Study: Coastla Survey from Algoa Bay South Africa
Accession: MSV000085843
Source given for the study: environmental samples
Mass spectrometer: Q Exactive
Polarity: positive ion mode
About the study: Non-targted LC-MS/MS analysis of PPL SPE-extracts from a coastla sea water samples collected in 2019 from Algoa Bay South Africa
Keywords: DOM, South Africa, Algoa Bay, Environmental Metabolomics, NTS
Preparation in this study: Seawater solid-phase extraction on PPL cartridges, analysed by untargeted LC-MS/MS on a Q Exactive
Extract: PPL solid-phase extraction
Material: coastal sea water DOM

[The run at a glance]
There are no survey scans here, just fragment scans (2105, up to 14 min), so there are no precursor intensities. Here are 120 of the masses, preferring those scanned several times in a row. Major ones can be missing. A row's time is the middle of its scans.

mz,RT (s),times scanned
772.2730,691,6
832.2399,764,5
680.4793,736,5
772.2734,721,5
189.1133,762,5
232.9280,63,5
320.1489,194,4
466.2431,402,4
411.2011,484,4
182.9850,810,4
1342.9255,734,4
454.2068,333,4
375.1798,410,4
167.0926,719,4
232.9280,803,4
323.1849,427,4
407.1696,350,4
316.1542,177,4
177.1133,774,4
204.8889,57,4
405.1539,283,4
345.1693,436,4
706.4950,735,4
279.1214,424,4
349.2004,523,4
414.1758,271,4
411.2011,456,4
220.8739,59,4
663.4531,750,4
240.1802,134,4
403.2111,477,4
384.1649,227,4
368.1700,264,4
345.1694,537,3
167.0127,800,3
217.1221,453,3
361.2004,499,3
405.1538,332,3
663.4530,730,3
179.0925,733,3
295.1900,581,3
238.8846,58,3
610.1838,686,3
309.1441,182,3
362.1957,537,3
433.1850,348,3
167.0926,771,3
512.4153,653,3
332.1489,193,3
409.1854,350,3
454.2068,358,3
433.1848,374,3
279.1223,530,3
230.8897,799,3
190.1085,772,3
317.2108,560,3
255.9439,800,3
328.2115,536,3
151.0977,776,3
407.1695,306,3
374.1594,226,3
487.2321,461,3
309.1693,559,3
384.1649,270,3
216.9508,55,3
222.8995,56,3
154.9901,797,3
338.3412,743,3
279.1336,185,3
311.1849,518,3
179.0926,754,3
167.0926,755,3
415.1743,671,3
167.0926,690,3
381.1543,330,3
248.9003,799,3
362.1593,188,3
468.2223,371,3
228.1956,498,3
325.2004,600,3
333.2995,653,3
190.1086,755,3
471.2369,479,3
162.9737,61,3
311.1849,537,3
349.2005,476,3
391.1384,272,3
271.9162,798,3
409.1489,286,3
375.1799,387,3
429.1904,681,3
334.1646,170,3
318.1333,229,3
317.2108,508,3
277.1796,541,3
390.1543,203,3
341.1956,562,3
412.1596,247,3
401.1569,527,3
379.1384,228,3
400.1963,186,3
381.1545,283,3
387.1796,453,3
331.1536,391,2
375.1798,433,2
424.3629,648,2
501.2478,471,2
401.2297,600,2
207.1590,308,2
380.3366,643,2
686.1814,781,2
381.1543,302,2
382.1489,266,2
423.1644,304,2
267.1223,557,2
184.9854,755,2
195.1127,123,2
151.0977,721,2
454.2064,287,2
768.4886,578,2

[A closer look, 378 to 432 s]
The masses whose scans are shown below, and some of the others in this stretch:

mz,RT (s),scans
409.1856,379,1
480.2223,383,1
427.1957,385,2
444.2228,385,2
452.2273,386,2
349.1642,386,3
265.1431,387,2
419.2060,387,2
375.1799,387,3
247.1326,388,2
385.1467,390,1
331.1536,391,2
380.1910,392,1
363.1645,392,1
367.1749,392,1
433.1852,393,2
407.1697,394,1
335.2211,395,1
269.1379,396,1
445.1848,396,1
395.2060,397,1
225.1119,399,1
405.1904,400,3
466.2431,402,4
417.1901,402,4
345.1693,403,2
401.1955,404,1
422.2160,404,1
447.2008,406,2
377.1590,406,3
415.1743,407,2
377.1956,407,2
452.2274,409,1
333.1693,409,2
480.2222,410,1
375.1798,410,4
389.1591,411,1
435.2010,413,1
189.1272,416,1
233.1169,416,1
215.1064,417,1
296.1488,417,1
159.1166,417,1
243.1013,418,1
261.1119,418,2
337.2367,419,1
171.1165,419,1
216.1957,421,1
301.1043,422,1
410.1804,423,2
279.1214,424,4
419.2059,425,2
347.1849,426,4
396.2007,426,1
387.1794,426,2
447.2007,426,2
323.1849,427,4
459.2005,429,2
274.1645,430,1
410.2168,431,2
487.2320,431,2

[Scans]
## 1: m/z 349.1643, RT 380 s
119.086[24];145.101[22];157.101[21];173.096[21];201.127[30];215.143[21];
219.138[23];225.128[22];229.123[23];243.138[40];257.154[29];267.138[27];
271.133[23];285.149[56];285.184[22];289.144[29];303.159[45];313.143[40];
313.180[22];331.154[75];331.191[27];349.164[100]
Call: Composition C19H25O6+; not identified further. (p = 1.00).
Fragment ions:
- 119.086 = C9H11+
- 145.101 = C11H13+
- 157.101 = C12H13+ loss of C7H12O6
- 173.096 = C12H13O+ loss of C7H12O5
- 201.127 = C14H17O+ loss of C5H8O5
- 215.143 = C15H19O+ loss of C4H6O5
- 219.138 = C14H19O2+ loss of C5H6O4
- 225.128 = C16H17O+ loss of C3H8O5
- 229.123 = C15H17O2+ loss of C4H8O4
- 243.138 = C16H19O2+ loss of C3H6O4
- 257.154 = C17H21O2+ loss of C2H4O4
- 267.138 = C18H19O2+
- 271.133 = C17H19O3+ loss of C2H6O3
- 285.149 = C18H21O3+ loss of CH2O2 + H2O
- 289.144 = C17H21O4+ loss of C2H4O2
- 303.159 = C18H23O4+ loss of CH2O2
- 313.143 = C19H21O4+ loss of 2 H2O
- 331.154 = C19H23O5+ loss of H2O
- 349.164 = precursor

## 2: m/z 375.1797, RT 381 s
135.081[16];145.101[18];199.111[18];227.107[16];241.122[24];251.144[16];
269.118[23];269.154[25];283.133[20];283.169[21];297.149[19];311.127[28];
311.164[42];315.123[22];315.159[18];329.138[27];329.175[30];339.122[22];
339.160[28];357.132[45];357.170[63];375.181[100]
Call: Composition C21H27O6+; not identified further. (p = 1.00).
Fragment ions:
- 145.101 = C11H13+
- 199.111 = C14H15O+ loss of C7H12O5
- 227.107 = C15H15O2+ loss of C6H12O4
- 241.122 = C16H17O2+ loss of C5H10O4
- 251.144 = C18H19O+ loss of C3H8O5
- 269.118 = C17H17O3+ loss of C4H10O3
- 269.154 = C18H21O2+ loss of C3H6O4
- 283.133 = C18H19O3+ loss of C3H8O3
- 283.169 = C19H23O2+ loss of C2H4O4
- 297.149 = C19H21O3+ loss of C2H6O3
- 311.127 = C19H19O4+
- 311.164 = C20H23O3+ loss of CH2O2 + H2O
- 315.123 = C18H19O5+ loss of C3H8O
- 315.159 = C19H23O4+ loss of C2H4O2
- 329.138 = C19H21O5+ loss of C2H6O
- 329.175 = C20H25O4+ loss of CH2O2
- 339.160 = C21H23O4+ loss of 2 H2O
- 357.170 = C21H25O5+ loss of H2O
- 375.181 = precursor

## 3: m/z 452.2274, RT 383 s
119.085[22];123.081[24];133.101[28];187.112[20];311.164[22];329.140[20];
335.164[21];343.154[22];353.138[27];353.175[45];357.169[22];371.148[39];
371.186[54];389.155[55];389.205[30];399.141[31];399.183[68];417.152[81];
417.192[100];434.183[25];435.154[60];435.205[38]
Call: Composition C23H34NO8+; not identified further. (p = 0.99).
Fragment ions:
- 119.085 = C9H11+
- 123.081 = C8H11O+
- 133.101 = C10H13+
- 187.112 = C13H15O+
- 311.164 = C20H23O3+
- 335.164 = C22H23O3+
- 343.154 = C20H23O5+
- 353.175 = C22H25O4+
- 357.169 = C21H25O5+
- 371.186 = C22H27O5+
- 389.205 = C18H31NO8+•
- 417.192 = C23H29O7+ loss of H2O + NH3

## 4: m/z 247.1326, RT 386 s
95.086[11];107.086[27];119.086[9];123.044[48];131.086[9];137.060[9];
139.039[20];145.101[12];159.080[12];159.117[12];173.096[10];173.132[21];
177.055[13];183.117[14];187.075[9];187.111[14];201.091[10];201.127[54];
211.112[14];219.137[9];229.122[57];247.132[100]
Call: Composition C15H19O3+; not identified further. (p = 1.00).
Fragment ions:
- 95.086 = C7H11+ loss of C8H8O3
- 107.086 = C8H11+ loss of C7H8O3
- 119.086 = C9H11+ loss of C6H8O3
- 123.044 = C7H7O2+ loss of C8H12O
- 131.086 = C10H11+ loss of C5H8O3
- 137.060 = C8H9O2+ loss of C7H10O
- 139.039 = C7H7O3+ loss of C8H12
- 145.101 = C11H13+ loss of C4H6O3
- 159.080 = C11H11O+ loss of C4H8O2
- 159.117 = C12H15+ loss of C3H4O3
- 173.096 = C12H13O+ loss of C3H6O2
- 173.132 = C13H17+ loss of C2H2O3
- 177.055 = C10H9O3+ loss of C5H10
- 183.117 = C14H15+ loss of CH2O2 + H2O
- 187.075 = C12H11O2+ loss of C3H8O
- 187.111 = C13H15O+ loss of C2H4O2
- 201.091 = C13H13O2+ loss of C2H6O
- 201.127 = C14H17O+ loss of CH2O2
- 211.112 = C15H15O+ loss of 2 H2O
- 229.122 = C15H17O2+ loss of H2O
- 247.132 = precursor

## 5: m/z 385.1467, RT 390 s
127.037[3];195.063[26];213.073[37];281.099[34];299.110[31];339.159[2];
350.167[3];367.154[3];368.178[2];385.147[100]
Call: C16H26NaO9+; most likely C16H26O9 as [M+Na]+. No structure assigned. (p = 0.97).
Candidates for C16H26O9 [M+Na]+, with the chance of each:
- CC(O)CC(=O)OC(C)CC(=O)OC(C)CC(=O)OC(C)CC(=O)O 46%
- CCC(O)C(=O)OC(CC)C(=O)OC(CC)C(=O)OC(CC)C(=O)O 4%
- not listed 50%
Fragment ions:
- 127.037 = C4H8NaO3+
- 195.063 = C8H12NaO4+ loss of C8H14O5
- 213.073 = C8H14NaO5+ loss of C8H12O4
- 281.099 = C12H18NaO6+ loss of C4H8O3
- 299.110 = C12H20NaO7+ loss of C4H6O2
- 385.147 = precursor

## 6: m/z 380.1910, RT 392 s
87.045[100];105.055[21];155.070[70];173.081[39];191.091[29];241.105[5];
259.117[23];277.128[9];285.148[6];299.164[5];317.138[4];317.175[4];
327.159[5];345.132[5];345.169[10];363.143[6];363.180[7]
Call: Appears at about the same time as scan 5, and the two masses fit one molecule, C16H26O9, as [M+Na]+ there and [M+NH4]+ here. Likely CC(O)CC(=O)OC(C)CC(=O)OC(C)CC(=O)OC(C)CC(=O)O (C16H26O9, [M+NH4]+). (p = 0.70). Class: Carboxylic acids and derivatives.
Candidates for C16H26O9 [M+NH4]+, with the chance of each:
- CC(O)CC(=O)OC(C)CC(=O)OC(C)CC(=O)OC(C)CC(=O)O 70%
- not listed 30%
Fragment ions:
- 87.045 = C4H7O2+
- 105.055 = C4H9O3+
- 155.070 = C8H11O3+
- 173.081 = C8H13O4+
- 191.091 = C8H15O5+ loss of C8H15NO4
- 259.117 = C12H19O6+ loss of C4H11NO3
- 277.128 = C12H21O7+ loss of C4H9NO2

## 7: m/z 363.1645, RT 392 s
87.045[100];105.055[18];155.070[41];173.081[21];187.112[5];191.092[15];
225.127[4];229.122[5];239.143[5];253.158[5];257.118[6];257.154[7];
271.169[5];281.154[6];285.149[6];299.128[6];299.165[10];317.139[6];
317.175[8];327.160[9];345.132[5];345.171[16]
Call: Appears at about the same time as scan 6, and the two masses fit one molecule, C16H26O9, as [M+NH4]+ there and [M+H]+ here. That would make the ion C16H27O9+.
Candidates for C16H26O9 [M+H]+, with the chance of each:
- CC(O)CC(=O)OC(C)CC(=O)OC(C)CC(=O)OC(C)CC(=O)O 50%
- not listed 50%
Fragment ions:
- 87.045 = C4H7O2+
- 105.055 = C4H9O3+
- 155.070 = C8H11O3+
- 173.081 = C8H13O4+ loss of C8H14O5
- 187.112 = C13H15O+
- 191.092 = C8H15O5+ loss of C8H12O4
- 229.122 = C15H17O2+

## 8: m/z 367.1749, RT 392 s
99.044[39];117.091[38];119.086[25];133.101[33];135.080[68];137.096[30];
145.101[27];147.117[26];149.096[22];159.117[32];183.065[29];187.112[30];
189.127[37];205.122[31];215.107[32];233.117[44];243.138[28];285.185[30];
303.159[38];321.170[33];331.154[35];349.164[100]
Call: C19H27O7+; most likely C19H26O7 as [M+H]+. No structure assigned. (p = 0.96).
Fragment ions:
- 99.044 = C5H7O2+
- 117.091 = C6H13O2+
- 119.086 = C9H11+
- 133.101 = C10H13+
- 137.096 = C9H13O+
- 145.101 = C11H13+
- 147.117 = C11H15+
- 149.096 = C10H13O+
- 159.117 = C12H15+
- 183.065 = C9H11O4+ loss of C10H16O3
- 187.112 = C13H15O+ loss of C6H12O6
- 189.127 = C13H17O+ loss of C6H10O6
- 205.122 = C13H17O2+ loss of C6H10O5
- 215.107 = C14H15O2+ loss of C5H12O5
- 233.117 = C14H17O3+ loss of C5H10O4
- 243.138 = C16H19O2+ loss of C3H8O5
- 303.159 = C18H23O4+ loss of CH2O2 + H2O
- 321.170 = C18H25O5+ loss of CH2O2
- 331.154 = C19H23O5+ loss of 2 H2O
- 349.164 = C19H25O6+ loss of H2O

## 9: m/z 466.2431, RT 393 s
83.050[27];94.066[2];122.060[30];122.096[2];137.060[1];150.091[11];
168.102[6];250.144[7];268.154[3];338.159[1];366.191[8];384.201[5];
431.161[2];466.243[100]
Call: Composition C24H36NO8+; not identified further. (p = 0.92).
Fragment ions:
- 83.050 = C5H7O+
- 94.066 = C6H8N+
- 122.060 = C7H8NO+
- 122.096 = C8H12N+
- 137.060 = C8H9O2+
- 150.091 = C9H12NO+
- 168.102 = C9H14NO2+
- 250.144 = C14H20NO3+
- 268.154 = C14H22NO4+ loss of C10H14O4
- 366.191 = C19H28NO6+ loss of C5H8O2
- 384.201 = C19H30NO7+ loss of C5H6O
- 466.243 = precursor

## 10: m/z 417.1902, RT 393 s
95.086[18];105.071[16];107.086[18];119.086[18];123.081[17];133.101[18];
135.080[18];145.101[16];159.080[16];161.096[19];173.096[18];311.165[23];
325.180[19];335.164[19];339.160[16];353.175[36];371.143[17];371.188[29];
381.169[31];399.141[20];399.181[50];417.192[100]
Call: Composition C23H29O7+; not identified further. (p = 1.00).
Fragment ions:
- 95.086 = C7H11+
- 105.071 = C8H9+
- 107.086 = C8H11+
- 119.086 = C9H11+
- 123.081 = C8H11O+
- 133.101 = C10H13+
- 145.101 = C11H13+
- 159.080 = C11H11O+
- 161.096 = C11H13O+
- 173.096 = C12H13O+
- 311.165 = C20H23O3+ loss of C3H6O4
- 325.180 = C21H25O3+ loss of C2H4O4
- 335.164 = C22H23O3+
- 339.160 = C21H23O4+ loss of C2H6O3
- 353.175 = C22H25O4+ loss of CH2O2 + H2O
- 381.169 = C23H25O5+ loss of 2 H2O
- 399.181 = C23H27O6+ loss of H2O
- 417.192 = precursor

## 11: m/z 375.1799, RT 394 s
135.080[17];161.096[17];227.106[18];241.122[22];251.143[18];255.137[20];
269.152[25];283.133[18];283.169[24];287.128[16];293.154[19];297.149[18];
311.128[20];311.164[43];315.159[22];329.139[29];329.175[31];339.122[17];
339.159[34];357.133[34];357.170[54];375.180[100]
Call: Composition C21H27O6+; not identified further. (p = 1.00).
Fragment ions:
- 161.096 = C11H13O+
- 227.106 = C15H15O2+ loss of C6H12O4
- 241.122 = C16H17O2+ loss of C5H10O4
- 251.143 = C18H19O+ loss of C3H8O5
- 283.133 = C18H19O3+ loss of C3H8O3
- 283.169 = C19H23O2+ loss of C2H4O4
- 287.128 = C17H19O4+ loss of C4H8O2
- 293.154 = C20H21O2+
- 297.149 = C19H21O3+ loss of C2H6O3
- 311.128 = C19H19O4+
- 311.164 = C20H23O3+ loss of CH2O2 + H2O
- 315.159 = C19H23O4+ loss of C2H4O2
- 329.139 = C19H21O5+ loss of C2H6O
- 329.175 = C20H25O4+ loss of CH2O2
- 339.159 = C21H23O4+ loss of 2 H2O
- 357.170 = C21H25O5+ loss of H2O
- 375.180 = precursor

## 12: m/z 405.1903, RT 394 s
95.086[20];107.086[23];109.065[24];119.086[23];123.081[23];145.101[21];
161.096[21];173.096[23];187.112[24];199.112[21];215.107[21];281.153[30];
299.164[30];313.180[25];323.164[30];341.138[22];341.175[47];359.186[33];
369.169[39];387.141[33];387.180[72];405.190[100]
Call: C22H29O7+; most likely C22H28O7 as [M+H]+. No structure assigned. (p = 0.84).
Fragment ions:
- 95.086 = C7H11+
- 107.086 = C8H11+
- 109.065 = C7H9O+
- 119.086 = C9H11+
- 123.081 = C8H11O+
- 145.101 = C11H13+
- 161.096 = C11H13O+
- 173.096 = C12H13O+
- 187.112 = C13H15O+
- 199.112 = C14H15O+
- 215.107 = C14H15O2+ loss of C8H14O5
- 281.153 = C19H21O2+ loss of C3H8O5
- 299.164 = C19H23O3+ loss of C3H6O4
- 313.180 = C20H25O3+ loss of C2H4O4
- 323.164 = C21H23O3+
- 341.138 = C20H21O5+
- 341.175 = C21H25O4+ loss of CH2O2 + H2O
- 359.186 = C21H27O5+ loss of CH2O2
- 369.169 = C22H25O5+ loss of 2 H2O
- 387.180 = C22H27O6+ loss of H2O
- 405.190 = precursor

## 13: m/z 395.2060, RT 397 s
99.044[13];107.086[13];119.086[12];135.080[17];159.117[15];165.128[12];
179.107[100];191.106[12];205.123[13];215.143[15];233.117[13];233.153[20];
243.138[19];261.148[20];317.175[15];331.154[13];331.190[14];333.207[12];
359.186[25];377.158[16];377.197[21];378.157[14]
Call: C21H31O7+; most likely C21H30O7 as [M+H]+. No structure assigned. (p = 0.91).
Fragment ions:
- 99.044 = C5H7O2+
- 107.086 = C8H11+
- 119.086 = C9H11+
- 159.117 = C12H15+
- 165.128 = C11H17O+
- 179.107 = C11H15O2+
- 191.106 = C12H15O2+
- 205.123 = C13H17O2+ loss of C8H14O5
- 215.143 = C15H19O+ loss of C6H12O6
- 233.117 = C14H17O3+ loss of C7H14O4
- 243.138 = C16H19O2+ loss of C5H12O5
- 261.148 = C16H21O3+ loss of C5H10O4
- 317.175 = C19H25O4+ loss of C2H6O3
- 331.154 = C19H23O5+
- 331.190 = C20H27O4+ loss of CH2O2 + H2O
- 333.207 = C20H29O4+ loss of CH2O3
- 359.186 = C21H27O5+ loss of 2 H2O
- 377.197 = C21H29O6+ loss of H2O

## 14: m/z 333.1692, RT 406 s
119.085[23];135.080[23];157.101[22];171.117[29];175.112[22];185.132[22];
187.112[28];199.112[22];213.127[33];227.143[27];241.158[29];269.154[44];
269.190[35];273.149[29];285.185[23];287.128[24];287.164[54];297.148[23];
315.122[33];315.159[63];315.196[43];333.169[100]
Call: Composition C19H25O5+; not identified further. (p = 1.00).
Fragment ions:
- 119.085 = C9H11+
- 157.101 = C12H13+ loss of C7H12O5
- 171.117 = C13H15+ loss of C6H10O5
- 175.112 = C12H15O+ loss of C7H10O4
- 185.132 = C14H17+ loss of C5H8O5
- 187.112 = C13H15O+ loss of C6H10O4
- 199.112 = C14H15O+ loss of C5H10O4
- 213.127 = C15H17O+ loss of C4H8O4
- 227.143 = C16H19O+ loss of C3H6O4
- 241.158 = C17H21O+ loss of C2H4O4
- 269.154 = C18H21O2+ loss of CH2O2 + H2O
- 273.149 = C17H21O3+ loss of C2H4O2
- 287.128 = C17H19O4+ loss of C2H6O
- 287.164 = C18H23O3+ loss of CH2O2
- 297.148 = C19H21O3+ loss of 2 H2O
- 315.159 = C19H23O4+ loss of H2O
- 333.169 = precursor

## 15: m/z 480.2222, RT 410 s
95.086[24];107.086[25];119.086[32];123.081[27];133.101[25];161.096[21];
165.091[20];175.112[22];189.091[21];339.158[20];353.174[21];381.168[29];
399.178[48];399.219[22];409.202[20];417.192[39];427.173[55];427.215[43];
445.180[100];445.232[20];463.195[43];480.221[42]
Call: C24H34NO9+; most likely C24H30O9 as [M+NH4]+. No structure assigned. (p = 0.94).
Fragment ions:
- 95.086 = C7H11+
- 107.086 = C8H11+
- 119.086 = C9H11+
- 123.081 = C8H11O+
- 133.101 = C10H13+
- 161.096 = C11H13O+
- 165.091 = C10H13O2+
- 175.112 = C12H15O+
- 189.091 = C12H13O2+
- 353.174 = C22H25O4+
- 417.192 = C23H29O7+ loss of CH5NO2
- 480.221 = precursor

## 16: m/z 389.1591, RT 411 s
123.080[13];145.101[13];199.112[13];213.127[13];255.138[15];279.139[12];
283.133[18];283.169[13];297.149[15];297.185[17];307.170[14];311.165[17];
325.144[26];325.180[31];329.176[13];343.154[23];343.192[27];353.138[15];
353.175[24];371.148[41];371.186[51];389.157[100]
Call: Precursor loses 2 H2O to 353.138, CH2O2 to 343.154, CH2O2 + H2O to 325.144, C6H8O6 to 213.127. By mass alone: 145.101 C11H13+, 123.080 C8H11O+.

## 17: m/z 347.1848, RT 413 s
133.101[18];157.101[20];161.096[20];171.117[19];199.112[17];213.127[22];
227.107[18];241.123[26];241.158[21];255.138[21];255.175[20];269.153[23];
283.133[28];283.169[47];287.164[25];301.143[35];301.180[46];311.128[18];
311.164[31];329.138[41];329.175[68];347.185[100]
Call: Composition C20H27O5+; not identified further. (p = 1.00).
Fragment ions:
- 133.101 = C10H13+
- 157.101 = C12H13+ loss of C8H14O5
- 161.096 = C11H13O+ loss of C9H14O4
- 171.117 = C13H15+ loss of C7H12O5
- 199.112 = C14H15O+ loss of C6H12O4
- 213.127 = C15H17O+ loss of C5H10O4
- 227.107 = C15H15O2+ loss of C5H12O3
- 241.123 = C16H17O2+ loss of C4H10O3
- 241.158 = C17H21O+ loss of C3H6O4
- 255.138 = C17H19O2+ loss of C3H8O3
- 255.175 = C18H23O+ loss of C2H4O4
- 283.133 = C18H19O3+
- 283.169 = C19H23O2+ loss of CH2O2 + H2O
- 287.164 = C18H23O3+ loss of C2H4O2
- 301.143 = C18H21O4+ loss of C2H6O
- 301.180 = C19H25O3+ loss of CH2O2
- 311.164 = C20H23O3+ loss of 2 H2O
- 329.175 = C20H25O4+ loss of H2O
- 347.185 = precursor

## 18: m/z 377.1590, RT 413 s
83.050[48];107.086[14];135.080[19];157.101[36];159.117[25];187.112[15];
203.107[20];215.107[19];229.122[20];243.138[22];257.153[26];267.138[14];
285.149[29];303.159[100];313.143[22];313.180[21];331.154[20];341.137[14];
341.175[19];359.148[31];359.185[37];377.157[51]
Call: Precursor loses CH2O2 to 331.154, CH2O2 + H2O to 313.143, C2H2O3 to 303.159, C6H10O5 to 215.107. By mass alone: 159.117 C12H15+, 157.101 C12H13+, 107.086 C8H11+, 83.050 C5H7O+.

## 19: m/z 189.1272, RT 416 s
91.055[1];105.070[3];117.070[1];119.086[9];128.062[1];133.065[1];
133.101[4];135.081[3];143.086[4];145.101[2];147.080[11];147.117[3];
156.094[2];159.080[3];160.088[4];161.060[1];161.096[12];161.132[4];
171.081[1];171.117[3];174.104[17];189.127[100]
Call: Composition C13H17O+; not identified further. (p = 1.00).
Fragment ions:
- 91.055 = C7H7+ loss of C6H10O
- 105.070 = C8H9+ loss of C5H8O
- 117.070 = C9H9+ loss of C4H8O
- 119.086 = C9H11+ loss of C4H6O
- 133.065 = C9H9O+ loss of C4H8
- 133.101 = C10H13+ loss of C3H4O
- 143.086 = C11H11+ loss of C2H6O
- 145.101 = C11H13+ loss of C2H4O
- 147.080 = C10H11O+ loss of C3H6
- 147.117 = C11H15+ loss of C2H2O
- 156.094 = C12H12+•
- 159.080 = C11H11O+ loss of C2H6
- 160.088 = C11H12O+•
- 161.096 = C11H13O+ loss of C2H4
- 161.132 = C12H17+ loss of CO
- 171.117 = C13H15+ loss of H2O
- 174.104 = C12H14O+•
- 189.127 = precursor

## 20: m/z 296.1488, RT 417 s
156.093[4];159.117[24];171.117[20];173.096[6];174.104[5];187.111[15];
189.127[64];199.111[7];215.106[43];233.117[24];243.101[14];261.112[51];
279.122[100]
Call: C15H22NO5+; most likely C15H18O5 as [M+NH4]+. No structure assigned. (p = 1.00).
Fragment ions:
- 159.117 = C12H15+ loss of C3H7NO5
- 171.117 = C13H15+ loss of C2H7NO5
- 173.096 = C12H13O+ loss of C3H9NO4
- 187.111 = C13H15O+ loss of C2H7NO4
- 189.127 = C13H17O+ loss of C2H5NO4
- 215.106 = C14H15O2+
- 233.117 = C14H17O3+ loss of CH5NO2
- 243.101 = C15H15O3+ loss of 2 H2O + NH3
- 261.112 = C15H17O4+ loss of H2O + NH3

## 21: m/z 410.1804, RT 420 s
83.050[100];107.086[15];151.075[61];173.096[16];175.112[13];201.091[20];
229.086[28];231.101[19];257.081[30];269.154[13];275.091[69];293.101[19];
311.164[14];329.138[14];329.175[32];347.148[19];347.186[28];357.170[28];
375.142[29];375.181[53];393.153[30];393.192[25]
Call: C20H28NO8+; most likely C20H24O8 as [M+NH4]+. No structure assigned. (p = 0.99).
Fragment ions:
- 83.050 = C5H7O+
- 107.086 = C8H11+
- 151.075 = C9H11O2+
- 173.096 = C12H13O+
- 175.112 = C12H15O+
- 201.091 = C13H13O2+
- 229.086 = C14H13O3+ loss of C6H15NO5
- 231.101 = C14H15O3+ loss of C6H13NO5
- 269.154 = C18H21O2+ loss of C2H7NO6
- 275.091 = C15H15O5+ loss of C5H13NO3

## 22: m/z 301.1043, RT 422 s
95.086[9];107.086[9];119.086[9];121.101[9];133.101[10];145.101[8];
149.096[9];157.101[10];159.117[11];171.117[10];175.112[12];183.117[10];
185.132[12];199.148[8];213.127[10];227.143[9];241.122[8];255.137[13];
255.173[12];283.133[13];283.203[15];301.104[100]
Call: Comes out with scan 20, and the two masses fit one molecule, C15H18O5, as [M+NH4]+ there and [M+Na]+ here. That would make the ion C15H18NaO5+.
Fragment ions:
- 95.086 = C7H11+
- 107.086 = C8H11+ loss of C7H7NaO5
- 119.086 = C9H11+ loss of C6H7NaO5
- 121.101 = C9H13+ loss of C6H5NaO5
- 133.101 = C10H13+ loss of C5H5NaO5
- 145.101 = C11H13+ loss of C4H5NaO5
- 149.096 = C10H13O+ loss of C5H5NaO4
- 157.101 = C12H13+ loss of C3H5NaO5
- 159.117 = C12H15+ loss of C3H3NaO5
- 171.117 = C13H15+ loss of C2H3NaO5
- 175.112 = C12H15O+ loss of C3H3NaO4
- 183.117 = C14H15+ loss of CH3NaO5
- 301.104 = precursor

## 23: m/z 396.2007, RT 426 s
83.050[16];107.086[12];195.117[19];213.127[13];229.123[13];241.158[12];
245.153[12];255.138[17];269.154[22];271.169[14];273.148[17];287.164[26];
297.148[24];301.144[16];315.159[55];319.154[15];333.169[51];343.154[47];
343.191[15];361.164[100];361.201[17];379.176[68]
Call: C20H30NO7+; most likely C20H26O7 as [M+NH4]+. No structure assigned. (p = 0.96).
Fragment ions:
- 83.050 = C5H7O+
- 107.086 = C8H11+
- 195.117 = C15H15+
- 213.127 = C15H17O+ loss of C5H13NO6
- 229.123 = C15H17O2+ loss of C5H13NO5
- 241.158 = C17H21O+ loss of C3H9NO6
- 245.153 = C16H21O2+ loss of C4H9NO5
- 255.138 = C17H19O2+
- 269.154 = C18H21O2+
- 271.169 = C18H23O2+ loss of C2H7NO5
- 287.164 = C18H23O3+ loss of C2H7NO4
- 297.148 = C19H21O3+
- 301.144 = C18H21O4+
- 315.159 = C19H23O4+
- 319.154 = C18H23O5+ loss of C2H7NO2
- 333.169 = C19H25O5+ loss of CH5NO2
- 343.154 = C20H23O5+ loss of 2 H2O + NH3
- 361.164 = C20H25O6+ loss of H2O + NH3
- 379.176 = C20H27O7+ loss of NH3

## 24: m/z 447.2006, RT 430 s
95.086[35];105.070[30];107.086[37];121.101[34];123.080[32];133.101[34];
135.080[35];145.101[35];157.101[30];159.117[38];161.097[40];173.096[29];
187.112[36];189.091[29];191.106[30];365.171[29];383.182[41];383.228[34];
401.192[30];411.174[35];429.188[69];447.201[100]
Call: Composition C24H31O8+; not identified further. (p = 0.94).
Fragment ions:
- 95.086 = C7H11+
- 105.070 = C8H9+
- 107.086 = C8H11+
- 121.101 = C9H13+
- 123.080 = C8H11O+
- 133.101 = C10H13+
- 145.101 = C11H13+
- 157.101 = C12H13+
- 159.117 = C12H15+
- 161.097 = C11H13O+
- 173.096 = C12H13O+
- 187.112 = C13H15O+
- 189.091 = C12H13O2+
- 191.106 = C12H15O2+
- 447.201 = precursor

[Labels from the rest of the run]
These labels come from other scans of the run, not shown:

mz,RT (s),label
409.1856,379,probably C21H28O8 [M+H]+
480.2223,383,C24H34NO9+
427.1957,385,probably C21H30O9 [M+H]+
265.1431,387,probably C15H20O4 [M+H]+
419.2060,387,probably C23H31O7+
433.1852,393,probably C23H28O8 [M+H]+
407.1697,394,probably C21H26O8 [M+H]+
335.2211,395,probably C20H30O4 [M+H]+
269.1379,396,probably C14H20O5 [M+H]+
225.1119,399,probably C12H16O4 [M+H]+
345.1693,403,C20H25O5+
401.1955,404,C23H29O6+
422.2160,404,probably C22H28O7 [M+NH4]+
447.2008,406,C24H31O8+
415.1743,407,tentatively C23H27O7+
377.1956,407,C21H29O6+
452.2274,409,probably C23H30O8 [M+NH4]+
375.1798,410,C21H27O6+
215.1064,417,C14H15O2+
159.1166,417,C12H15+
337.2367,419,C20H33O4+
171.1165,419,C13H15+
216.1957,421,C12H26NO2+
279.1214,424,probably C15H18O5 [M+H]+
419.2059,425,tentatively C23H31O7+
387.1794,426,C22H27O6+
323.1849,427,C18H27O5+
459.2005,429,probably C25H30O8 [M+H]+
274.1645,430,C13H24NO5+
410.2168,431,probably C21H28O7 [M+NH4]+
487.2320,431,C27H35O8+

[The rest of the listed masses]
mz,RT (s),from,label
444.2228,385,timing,probably [M+NH4]+ of the molecule that gives 427.1957 (C21H30O9)
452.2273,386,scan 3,C23H34NO8+
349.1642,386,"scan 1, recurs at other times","C19H25O6+ (perhaps background, or a peak's tail)"
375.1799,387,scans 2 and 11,C21H27O6+
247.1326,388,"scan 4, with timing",probably [M+H-H2O]+ of the molecule that gives 265.1431 (C15H20O4)
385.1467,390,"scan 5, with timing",probably [M+Na]+ of the molecule that gives 380.1910 (C16H26O9)
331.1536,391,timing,probably [M+H-2H2O]+ of the molecule that gives 367.1749 (C19H26O7)
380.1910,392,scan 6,"likely CC(O)CC(=O)OC(C)CC(=O)OC(C)CC(=O)OC(C)CC(=O)O, C16H26O9 [M+NH4]+"
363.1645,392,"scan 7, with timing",probably [M+H]+ of the molecule that gives 380.1910 (C16H26O9)
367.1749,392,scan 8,probably C19H26O7 [M+H]+
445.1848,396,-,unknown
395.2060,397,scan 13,probably C21H30O7 [M+H]+
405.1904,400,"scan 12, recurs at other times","probably C22H28O7 [M+H]+ (perhaps background, or a peak's tail)"
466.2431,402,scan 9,C24H36NO8+
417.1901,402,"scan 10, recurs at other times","C23H29O7+ (perhaps background, or a peak's tail)"
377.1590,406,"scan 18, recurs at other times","unknown (perhaps background, or a peak's tail)"
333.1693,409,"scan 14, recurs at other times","C19H25O5+ (perhaps background, or a peak's tail)"
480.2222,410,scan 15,probably C24H30O9 [M+NH4]+
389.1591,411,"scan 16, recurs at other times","unknown (perhaps background, or a peak's tail)"
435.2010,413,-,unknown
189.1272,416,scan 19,C13H17O+
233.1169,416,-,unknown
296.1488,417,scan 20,probably C15H18O5 [M+NH4]+
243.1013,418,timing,probably [M+H-2H2O]+ of the molecule that gives 296.1488 (C15H18O5)
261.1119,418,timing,probably [M+H-H2O]+ of the molecule that gives 296.1488 (C15H18O5)
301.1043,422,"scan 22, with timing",probably [M+Na]+ of the molecule that gives 296.1488 (C15H18O5)
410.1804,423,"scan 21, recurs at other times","probably C20H24O8 [M+NH4]+ (perhaps background, or a peak's tail)"
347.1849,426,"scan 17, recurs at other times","C20H27O5+ (perhaps background, or a peak's tail)"
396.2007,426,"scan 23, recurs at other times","probably C20H26O7 [M+NH4]+ (perhaps background, or a peak's tail)"
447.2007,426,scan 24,C24H31O8+

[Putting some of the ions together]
- At 385 s, 2 masses probably come from one molecule, C21H30O9: 427.1957 [M+H]+ and 444.2228 [M+NH4]+.
- At 387 s, 2 masses probably come from one molecule, C15H20O4: 265.1431 [M+H]+ and 247.1326 [M+H-H2O]+.
- At 392 s, 3 masses probably come from one molecule, likely CC(O)CC(=O)OC(C)CC(=O)OC(C)CC(=O)OC(C)CC(=O)O (C16H26O9): 380.1910 [M+NH4]+, 363.1645 [M+H]+ and 385.1467 [M+Na]+.
- At 392 s, 2 masses probably come from one molecule, C19H26O7: 367.1749 [M+H]+ and 331.1536 [M+H-2H2O]+.
- At 417 s, 4 masses probably come from one molecule, C15H18O5: 296.1488 [M+NH4]+, 301.1043 [M+Na]+, 261.1119 [M+H-H2O]+ and 243.1013 [M+H-2H2O]+.